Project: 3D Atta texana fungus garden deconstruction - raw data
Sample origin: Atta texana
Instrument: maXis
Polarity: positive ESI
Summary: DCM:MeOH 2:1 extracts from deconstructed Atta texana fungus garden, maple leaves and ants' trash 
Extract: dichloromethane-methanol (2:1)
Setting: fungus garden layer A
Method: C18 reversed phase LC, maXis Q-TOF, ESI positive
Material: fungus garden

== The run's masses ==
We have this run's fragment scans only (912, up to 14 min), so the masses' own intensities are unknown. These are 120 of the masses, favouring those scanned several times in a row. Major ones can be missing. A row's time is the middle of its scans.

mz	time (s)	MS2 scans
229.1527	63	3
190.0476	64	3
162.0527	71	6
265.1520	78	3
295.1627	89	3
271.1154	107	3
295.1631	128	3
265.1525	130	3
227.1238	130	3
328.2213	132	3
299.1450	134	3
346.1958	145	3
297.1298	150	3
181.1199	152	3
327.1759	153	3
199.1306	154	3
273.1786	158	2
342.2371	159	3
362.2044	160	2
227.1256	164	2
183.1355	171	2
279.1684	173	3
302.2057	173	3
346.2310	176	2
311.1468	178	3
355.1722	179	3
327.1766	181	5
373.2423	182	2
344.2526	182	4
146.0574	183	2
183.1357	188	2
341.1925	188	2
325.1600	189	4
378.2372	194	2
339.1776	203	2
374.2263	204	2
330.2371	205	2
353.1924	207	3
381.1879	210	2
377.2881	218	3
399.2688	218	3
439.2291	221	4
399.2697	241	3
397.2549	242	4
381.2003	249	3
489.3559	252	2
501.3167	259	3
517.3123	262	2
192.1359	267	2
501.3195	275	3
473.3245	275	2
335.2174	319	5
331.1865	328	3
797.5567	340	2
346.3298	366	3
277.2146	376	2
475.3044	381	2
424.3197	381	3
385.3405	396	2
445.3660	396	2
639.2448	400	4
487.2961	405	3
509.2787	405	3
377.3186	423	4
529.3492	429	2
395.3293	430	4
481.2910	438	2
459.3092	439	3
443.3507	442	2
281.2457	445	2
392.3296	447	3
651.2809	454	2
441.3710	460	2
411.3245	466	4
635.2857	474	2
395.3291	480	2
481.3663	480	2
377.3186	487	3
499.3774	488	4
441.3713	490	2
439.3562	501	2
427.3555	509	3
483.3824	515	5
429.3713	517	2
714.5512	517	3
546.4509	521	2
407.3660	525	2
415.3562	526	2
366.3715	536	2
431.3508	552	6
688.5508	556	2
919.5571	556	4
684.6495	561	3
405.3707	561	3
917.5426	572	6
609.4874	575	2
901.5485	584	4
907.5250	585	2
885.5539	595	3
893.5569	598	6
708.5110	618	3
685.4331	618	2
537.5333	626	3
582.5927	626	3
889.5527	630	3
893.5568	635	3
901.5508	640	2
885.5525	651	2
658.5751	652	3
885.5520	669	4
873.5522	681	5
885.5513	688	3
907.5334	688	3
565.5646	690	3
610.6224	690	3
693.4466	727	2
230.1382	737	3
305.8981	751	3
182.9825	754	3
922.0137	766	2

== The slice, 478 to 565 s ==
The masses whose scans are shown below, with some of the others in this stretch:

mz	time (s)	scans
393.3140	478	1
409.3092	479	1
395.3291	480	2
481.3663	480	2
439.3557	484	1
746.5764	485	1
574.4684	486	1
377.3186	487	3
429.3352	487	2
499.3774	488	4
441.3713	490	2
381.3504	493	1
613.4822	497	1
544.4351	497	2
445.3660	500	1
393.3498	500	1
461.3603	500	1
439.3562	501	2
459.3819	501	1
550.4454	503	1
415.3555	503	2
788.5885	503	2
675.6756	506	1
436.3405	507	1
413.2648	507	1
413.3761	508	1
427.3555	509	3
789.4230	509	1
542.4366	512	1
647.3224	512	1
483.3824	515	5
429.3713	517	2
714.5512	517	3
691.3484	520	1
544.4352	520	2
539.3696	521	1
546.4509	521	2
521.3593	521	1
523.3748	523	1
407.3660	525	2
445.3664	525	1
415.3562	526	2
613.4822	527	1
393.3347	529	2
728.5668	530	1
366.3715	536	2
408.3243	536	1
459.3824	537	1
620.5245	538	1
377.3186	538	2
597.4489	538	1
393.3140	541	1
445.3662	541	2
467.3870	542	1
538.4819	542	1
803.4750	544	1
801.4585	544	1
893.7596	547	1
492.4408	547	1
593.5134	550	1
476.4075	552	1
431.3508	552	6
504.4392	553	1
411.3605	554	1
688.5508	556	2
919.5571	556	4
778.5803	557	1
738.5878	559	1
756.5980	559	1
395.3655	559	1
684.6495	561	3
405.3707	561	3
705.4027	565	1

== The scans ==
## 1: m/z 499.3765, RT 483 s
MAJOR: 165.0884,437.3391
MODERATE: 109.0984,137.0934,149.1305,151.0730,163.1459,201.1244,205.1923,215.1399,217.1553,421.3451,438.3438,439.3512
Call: Composition C32H51O4+; not identified further. A better scan would help confirm this. Some main peaks are unassigned, so the spectrum may be mixed.

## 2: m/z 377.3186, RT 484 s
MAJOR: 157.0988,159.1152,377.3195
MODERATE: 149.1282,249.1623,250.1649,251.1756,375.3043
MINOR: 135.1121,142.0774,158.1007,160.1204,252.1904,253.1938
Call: Best ion formula, uncertain: C28H41+. A better scan would help confirm this. Some main peaks are unassigned, so the spectrum may be mixed.

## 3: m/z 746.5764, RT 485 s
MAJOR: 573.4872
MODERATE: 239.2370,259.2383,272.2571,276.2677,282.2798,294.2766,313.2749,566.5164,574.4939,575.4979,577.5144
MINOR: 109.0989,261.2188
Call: Composition C41H80NO10+; not identified further. A better scan would help confirm this.

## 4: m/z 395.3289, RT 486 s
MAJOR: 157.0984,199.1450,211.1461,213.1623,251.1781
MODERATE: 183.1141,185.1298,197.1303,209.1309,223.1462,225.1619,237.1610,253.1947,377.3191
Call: Best ion formula, uncertain: C28H43O+. Another ion of the same compound would help confirm this.

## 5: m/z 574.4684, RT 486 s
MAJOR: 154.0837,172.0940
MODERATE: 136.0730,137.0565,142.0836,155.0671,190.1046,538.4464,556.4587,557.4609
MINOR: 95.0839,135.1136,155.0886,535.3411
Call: Losses from the precursor: H2O to 556.4587, 2 H2O to 538.4464.

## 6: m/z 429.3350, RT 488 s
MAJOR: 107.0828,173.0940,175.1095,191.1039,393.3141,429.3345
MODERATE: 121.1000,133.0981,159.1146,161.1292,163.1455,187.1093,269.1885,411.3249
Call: Composition C28H45O3+; not identified further. A better scan would help confirm this. Some main peaks are unassigned, so the spectrum may be mixed.

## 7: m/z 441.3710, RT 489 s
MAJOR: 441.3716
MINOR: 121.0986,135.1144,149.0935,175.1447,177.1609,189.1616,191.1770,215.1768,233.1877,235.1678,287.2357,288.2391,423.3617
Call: Best ion formula, uncertain: C30H49O2+. A better scan would help confirm this.

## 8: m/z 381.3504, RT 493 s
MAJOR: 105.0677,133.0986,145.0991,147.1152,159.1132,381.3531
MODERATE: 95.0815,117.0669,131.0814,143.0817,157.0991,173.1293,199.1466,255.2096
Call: Best ion formula, uncertain: C28H45+. This spectrum alone may not be enough to confirm it. Some main peaks are unassigned, so the spectrum may be mixed.

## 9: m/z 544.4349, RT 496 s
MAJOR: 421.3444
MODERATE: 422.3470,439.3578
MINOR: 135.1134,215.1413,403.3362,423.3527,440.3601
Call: Ion C34H58NO4+, likely [M+NH4]+ of C34H54O4; structure open. Some main peaks are unassigned, so the spectrum may be mixed.

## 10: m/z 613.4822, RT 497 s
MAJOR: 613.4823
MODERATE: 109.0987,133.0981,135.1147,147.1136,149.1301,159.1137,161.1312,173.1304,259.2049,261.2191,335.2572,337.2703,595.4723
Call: Composition C39H65O5+; not identified further. A better scan would help confirm this.

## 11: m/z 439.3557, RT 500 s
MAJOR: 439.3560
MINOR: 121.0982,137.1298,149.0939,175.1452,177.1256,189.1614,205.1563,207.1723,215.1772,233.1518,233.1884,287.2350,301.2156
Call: Composition C30H47O2+; not identified further. A better scan would help confirm this.

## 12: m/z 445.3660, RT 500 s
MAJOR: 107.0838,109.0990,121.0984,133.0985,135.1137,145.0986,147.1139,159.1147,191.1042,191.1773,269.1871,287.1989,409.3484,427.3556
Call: Ion C29H49O3+, likely [M+H]+ of C29H48O3; structure open. Some main peaks are unassigned, so the spectrum may be mixed.

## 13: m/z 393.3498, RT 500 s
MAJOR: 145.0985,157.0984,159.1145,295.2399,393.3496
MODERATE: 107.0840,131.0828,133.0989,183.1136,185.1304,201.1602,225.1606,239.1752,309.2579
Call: Best ion formula, uncertain: C29H45+. A better scan would help confirm this. Some main peaks are unassigned, so the spectrum may be mixed.

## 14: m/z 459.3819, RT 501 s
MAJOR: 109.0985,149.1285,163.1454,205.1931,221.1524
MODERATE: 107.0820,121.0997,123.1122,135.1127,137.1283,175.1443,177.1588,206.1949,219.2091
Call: Best ion formula, uncertain: C30H51O3+. Another ion of the same compound would help confirm this. Some main peaks are unassigned, so the spectrum may be mixed.

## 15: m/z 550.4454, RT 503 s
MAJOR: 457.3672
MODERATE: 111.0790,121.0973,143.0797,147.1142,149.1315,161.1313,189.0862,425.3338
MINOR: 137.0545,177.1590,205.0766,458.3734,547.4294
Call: Best ion formula, uncertain: C33H60NO5+.

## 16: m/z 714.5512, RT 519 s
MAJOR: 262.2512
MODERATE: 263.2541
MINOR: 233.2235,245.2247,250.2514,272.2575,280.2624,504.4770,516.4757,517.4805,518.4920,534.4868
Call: Best ion formula, uncertain: C40H76NO9+. A better scan would help confirm this.

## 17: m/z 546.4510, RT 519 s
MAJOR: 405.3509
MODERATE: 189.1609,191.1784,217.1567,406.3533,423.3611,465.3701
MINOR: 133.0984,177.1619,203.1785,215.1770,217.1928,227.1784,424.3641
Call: Ion C34H60NO4+, likely [M+NH4]+ of C34H56O4; structure open. Some main peaks are unassigned, so the spectrum may be mixed.

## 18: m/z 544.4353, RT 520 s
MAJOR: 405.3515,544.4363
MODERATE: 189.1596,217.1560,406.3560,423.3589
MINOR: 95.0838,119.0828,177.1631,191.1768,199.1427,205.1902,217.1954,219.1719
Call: Best ion formula, uncertain: C34H58NO4+. A better scan would help confirm this. Some main peaks are unassigned, so the spectrum may be mixed.

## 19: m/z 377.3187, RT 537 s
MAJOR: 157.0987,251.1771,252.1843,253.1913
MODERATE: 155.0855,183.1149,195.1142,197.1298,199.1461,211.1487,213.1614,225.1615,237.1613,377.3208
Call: Best ion formula, uncertain: C28H41+. A better scan would help confirm this. Some main peaks are unassigned, so the spectrum may be mixed.

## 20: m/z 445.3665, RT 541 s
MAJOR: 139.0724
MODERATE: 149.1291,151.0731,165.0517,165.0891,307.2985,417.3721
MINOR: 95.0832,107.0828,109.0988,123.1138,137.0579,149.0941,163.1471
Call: Best ion formula, uncertain: C29H49O3+. A better scan would help confirm this.

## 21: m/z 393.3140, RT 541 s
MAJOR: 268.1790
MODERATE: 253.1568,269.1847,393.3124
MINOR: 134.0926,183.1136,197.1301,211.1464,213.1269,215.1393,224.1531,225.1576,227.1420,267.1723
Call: Best ion formula, uncertain: C28H41O+. A better scan would help confirm this. Some main peaks are unassigned, so the spectrum may be mixed.

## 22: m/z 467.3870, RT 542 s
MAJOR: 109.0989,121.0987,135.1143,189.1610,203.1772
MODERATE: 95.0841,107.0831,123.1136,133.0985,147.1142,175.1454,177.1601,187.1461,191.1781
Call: Composition C32H51O2+; not identified further. A better scan would help confirm this. Some main peaks are unassigned, so the spectrum may be mixed.

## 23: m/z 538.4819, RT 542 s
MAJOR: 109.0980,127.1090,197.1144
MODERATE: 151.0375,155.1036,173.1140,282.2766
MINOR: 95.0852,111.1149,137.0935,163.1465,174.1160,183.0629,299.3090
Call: Best ion formula, uncertain: C33H64NO4+. A better scan would help confirm this. Some main peaks are unassigned, so the spectrum may be mixed.

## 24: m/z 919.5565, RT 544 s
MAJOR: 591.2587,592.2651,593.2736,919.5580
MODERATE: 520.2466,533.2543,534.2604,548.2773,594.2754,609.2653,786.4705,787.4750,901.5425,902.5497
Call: Ion C55H75N4O8+, likely [M+H]+ of C55H74N4O8; structure open.
Peaks:
919.5580 precursor
902.5497 C55H74N4O7+•
901.5425 C55H73N4O7+ loss of H2O
593.2736 C35H37N4O5+
592.2651 C32H38N3O8+
591.2587 C35H35N4O5+
534.2604 C30H36N3O6+
520.2466 C34H34NO4+

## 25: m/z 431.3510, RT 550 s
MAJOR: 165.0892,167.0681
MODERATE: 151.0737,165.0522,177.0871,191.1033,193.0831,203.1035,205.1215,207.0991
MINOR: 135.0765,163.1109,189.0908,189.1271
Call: Best ion formula, uncertain: C28H47O3+. A better scan would help confirm this. Some main peaks are unassigned, so the spectrum may be mixed.

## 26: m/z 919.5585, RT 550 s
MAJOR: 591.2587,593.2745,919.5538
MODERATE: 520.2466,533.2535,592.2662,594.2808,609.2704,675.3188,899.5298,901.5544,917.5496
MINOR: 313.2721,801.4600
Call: Best ion formula, uncertain: C55H75N4O8+.
Peaks:
675.3188 C40H43N4O6+
609.2704 C35H37N4O6+
593.2745 C35H37N4O5+
591.2587 C35H35N4O5+
520.2466 C34H34NO4+

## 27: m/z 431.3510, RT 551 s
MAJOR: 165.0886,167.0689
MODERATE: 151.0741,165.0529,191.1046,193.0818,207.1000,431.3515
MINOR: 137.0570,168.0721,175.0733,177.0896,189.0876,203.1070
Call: Best ion formula, uncertain: C28H47O3+. A better scan would help confirm this.

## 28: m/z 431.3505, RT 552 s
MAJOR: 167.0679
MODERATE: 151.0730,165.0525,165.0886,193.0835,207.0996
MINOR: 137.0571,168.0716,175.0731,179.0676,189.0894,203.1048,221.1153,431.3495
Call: Best ion formula, uncertain: C28H47O3+. A better scan would help confirm this. Some main peaks are unassigned, so the spectrum may be mixed.

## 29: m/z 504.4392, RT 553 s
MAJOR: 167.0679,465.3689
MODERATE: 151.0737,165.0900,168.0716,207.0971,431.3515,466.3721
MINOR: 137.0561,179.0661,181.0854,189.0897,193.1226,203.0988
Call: No confident match or formula.

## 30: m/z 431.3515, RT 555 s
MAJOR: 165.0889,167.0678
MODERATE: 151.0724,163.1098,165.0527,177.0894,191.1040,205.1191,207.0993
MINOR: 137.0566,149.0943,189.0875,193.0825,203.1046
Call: Best ion formula, uncertain: C28H47O3+. A better scan would help confirm this. Some main peaks are unassigned, so the spectrum may be mixed.

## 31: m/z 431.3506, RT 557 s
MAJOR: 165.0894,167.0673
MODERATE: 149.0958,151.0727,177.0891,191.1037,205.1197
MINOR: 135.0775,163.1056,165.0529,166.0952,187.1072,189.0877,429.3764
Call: Best ion formula, uncertain: C28H47O3+. A better scan would help confirm this. Some main peaks are unassigned, so the spectrum may be mixed.

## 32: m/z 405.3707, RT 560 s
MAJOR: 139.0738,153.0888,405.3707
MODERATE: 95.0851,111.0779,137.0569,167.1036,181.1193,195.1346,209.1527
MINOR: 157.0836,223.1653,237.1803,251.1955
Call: Best ion formula, uncertain: C27H49O2+. A better scan would help confirm this. Some main peaks are unassigned, so the spectrum may be mixed.

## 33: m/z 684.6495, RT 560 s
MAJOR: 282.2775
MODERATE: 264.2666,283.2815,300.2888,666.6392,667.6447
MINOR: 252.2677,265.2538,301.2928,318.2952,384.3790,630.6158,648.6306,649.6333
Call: Tentatively the lipid Cer 42:0;O4 (C42H85NO5, [M+H]+).
Peaks:
666.6392 C42H84NO4+ loss of H2O
648.6306 C42H82NO3+ loss of 2 H2O
630.6158 C42H80NO2+ loss of 3 H2O
300.2888 C18H38NO2+
282.2775 C18H36NO+
252.2677 C17H34N+

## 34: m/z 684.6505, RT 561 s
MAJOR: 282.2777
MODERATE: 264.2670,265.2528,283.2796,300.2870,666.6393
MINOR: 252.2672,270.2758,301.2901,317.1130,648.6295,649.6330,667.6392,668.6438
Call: Tentatively the lipid Cer 42:0;O4 (C42H85NO5, [M+H]+).
Peaks:
666.6393 C42H84NO4+ loss of H2O
648.6295 C42H82NO3+ loss of 2 H2O
282.2777 C18H36NO+
265.2528 C18H33O+
264.2670 C18H34N+
252.2672 C17H34N+

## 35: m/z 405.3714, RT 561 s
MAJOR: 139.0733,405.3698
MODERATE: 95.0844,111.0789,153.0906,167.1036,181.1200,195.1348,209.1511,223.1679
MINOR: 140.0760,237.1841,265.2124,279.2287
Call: Best ion formula, uncertain: C27H49O2+. A better scan would help confirm this. Some main peaks are unassigned, so the spectrum may be mixed.

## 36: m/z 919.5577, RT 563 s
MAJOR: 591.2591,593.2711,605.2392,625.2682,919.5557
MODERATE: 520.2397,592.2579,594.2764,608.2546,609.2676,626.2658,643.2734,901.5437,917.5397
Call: Ion C55H75N4O8+, likely [M+H]+ of C55H74N4O8; structure open. A better scan would help confirm this.
Peaks:
919.5557 precursor
901.5437 C55H73N4O7+ loss of H2O
643.2734 C35H39N4O8+
625.2682 C35H37N4O7+
609.2676 C35H37N4O6+
605.2392 C35H33N4O6+
593.2711 C32H39N3O8+•
592.2579 C36H36N2O6+•
591.2591 C35H35N4O5+

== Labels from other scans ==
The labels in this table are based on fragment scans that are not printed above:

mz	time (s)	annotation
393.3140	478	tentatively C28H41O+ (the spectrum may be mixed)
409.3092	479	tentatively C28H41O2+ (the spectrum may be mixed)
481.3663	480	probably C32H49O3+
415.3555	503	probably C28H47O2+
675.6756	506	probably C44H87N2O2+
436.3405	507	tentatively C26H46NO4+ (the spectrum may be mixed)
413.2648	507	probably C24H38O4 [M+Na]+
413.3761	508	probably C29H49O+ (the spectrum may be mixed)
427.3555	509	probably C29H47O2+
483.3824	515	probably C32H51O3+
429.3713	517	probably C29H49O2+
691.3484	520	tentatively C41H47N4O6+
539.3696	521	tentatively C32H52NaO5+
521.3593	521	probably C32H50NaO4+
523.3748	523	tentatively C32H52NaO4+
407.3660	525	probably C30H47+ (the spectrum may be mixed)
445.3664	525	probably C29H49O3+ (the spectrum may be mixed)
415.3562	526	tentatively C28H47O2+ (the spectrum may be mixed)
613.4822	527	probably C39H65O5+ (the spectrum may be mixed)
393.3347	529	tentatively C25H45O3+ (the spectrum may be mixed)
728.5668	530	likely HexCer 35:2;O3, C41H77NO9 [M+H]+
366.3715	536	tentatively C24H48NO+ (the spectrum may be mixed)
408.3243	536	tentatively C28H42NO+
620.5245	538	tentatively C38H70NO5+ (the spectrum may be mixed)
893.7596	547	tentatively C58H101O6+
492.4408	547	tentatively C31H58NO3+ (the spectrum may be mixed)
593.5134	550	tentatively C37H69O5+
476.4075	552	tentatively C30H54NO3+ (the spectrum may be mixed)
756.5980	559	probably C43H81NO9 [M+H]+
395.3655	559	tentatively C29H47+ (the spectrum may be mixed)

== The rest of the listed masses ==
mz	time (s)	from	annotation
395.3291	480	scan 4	tentatively C28H43O+
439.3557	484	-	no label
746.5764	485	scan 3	probably C41H80NO10+
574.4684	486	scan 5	no label
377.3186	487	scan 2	tentatively C28H41+ (the spectrum may be mixed)
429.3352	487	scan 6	probably C28H45O3+ (the spectrum may be mixed)
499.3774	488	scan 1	probably C32H51O4+ (the spectrum may be mixed)
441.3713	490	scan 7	tentatively C30H49O2+
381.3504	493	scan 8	tentatively C28H45+ (the spectrum may be mixed)
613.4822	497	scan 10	probably C39H65O5+
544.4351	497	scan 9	probably C34H54O4 [M+NH4]+ (the spectrum may be mixed)
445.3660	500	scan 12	probably C29H48O3 [M+H]+ (the spectrum may be mixed)
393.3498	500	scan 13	tentatively C29H45+ (the spectrum may be mixed)
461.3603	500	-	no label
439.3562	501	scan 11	probably C30H47O2+
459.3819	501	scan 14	tentatively C30H51O3+ (the spectrum may be mixed)
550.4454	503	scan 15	tentatively C33H60NO5+
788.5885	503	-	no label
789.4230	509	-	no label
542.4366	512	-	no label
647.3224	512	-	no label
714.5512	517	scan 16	tentatively C40H76NO9+
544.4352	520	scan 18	tentatively C34H58NO4+ (the spectrum may be mixed)
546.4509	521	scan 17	probably C34H56O4 [M+NH4]+ (the spectrum may be mixed)
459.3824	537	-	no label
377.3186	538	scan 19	tentatively C28H41+ (the spectrum may be mixed)
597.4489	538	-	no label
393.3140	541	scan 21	tentatively C28H41O+ (the spectrum may be mixed)
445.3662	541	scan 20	tentatively C29H49O3+
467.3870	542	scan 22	probably C32H51O2+ (the spectrum may be mixed)
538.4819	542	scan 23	tentatively C33H64NO4+ (the spectrum may be mixed)
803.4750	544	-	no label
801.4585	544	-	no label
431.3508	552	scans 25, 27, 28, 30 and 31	tentatively C28H47O3+ (the spectrum may be mixed)
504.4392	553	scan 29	no label
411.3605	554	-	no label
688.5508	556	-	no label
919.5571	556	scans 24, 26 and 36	probably C55H74N4O8 [M+H]+
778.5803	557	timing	probably [M+Na]+ of the molecule that gives 756.5980 (C43H81NO9)
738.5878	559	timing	probably [M+H-H2O]+ of the molecule that gives 756.5980 (C43H81NO9)
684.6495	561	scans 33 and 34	tentatively Cer 42:0;O4, C42H85NO5 [M+H]+
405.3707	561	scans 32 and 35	tentatively C27H49O2+ (the spectrum may be mixed)
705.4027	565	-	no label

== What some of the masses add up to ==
- At 559 s, 3 masses probably come from one molecule, C43H81NO9: 756.5980 [M+H]+, 778.5803 [M+Na]+ and 738.5878 [M+H-H2O]+.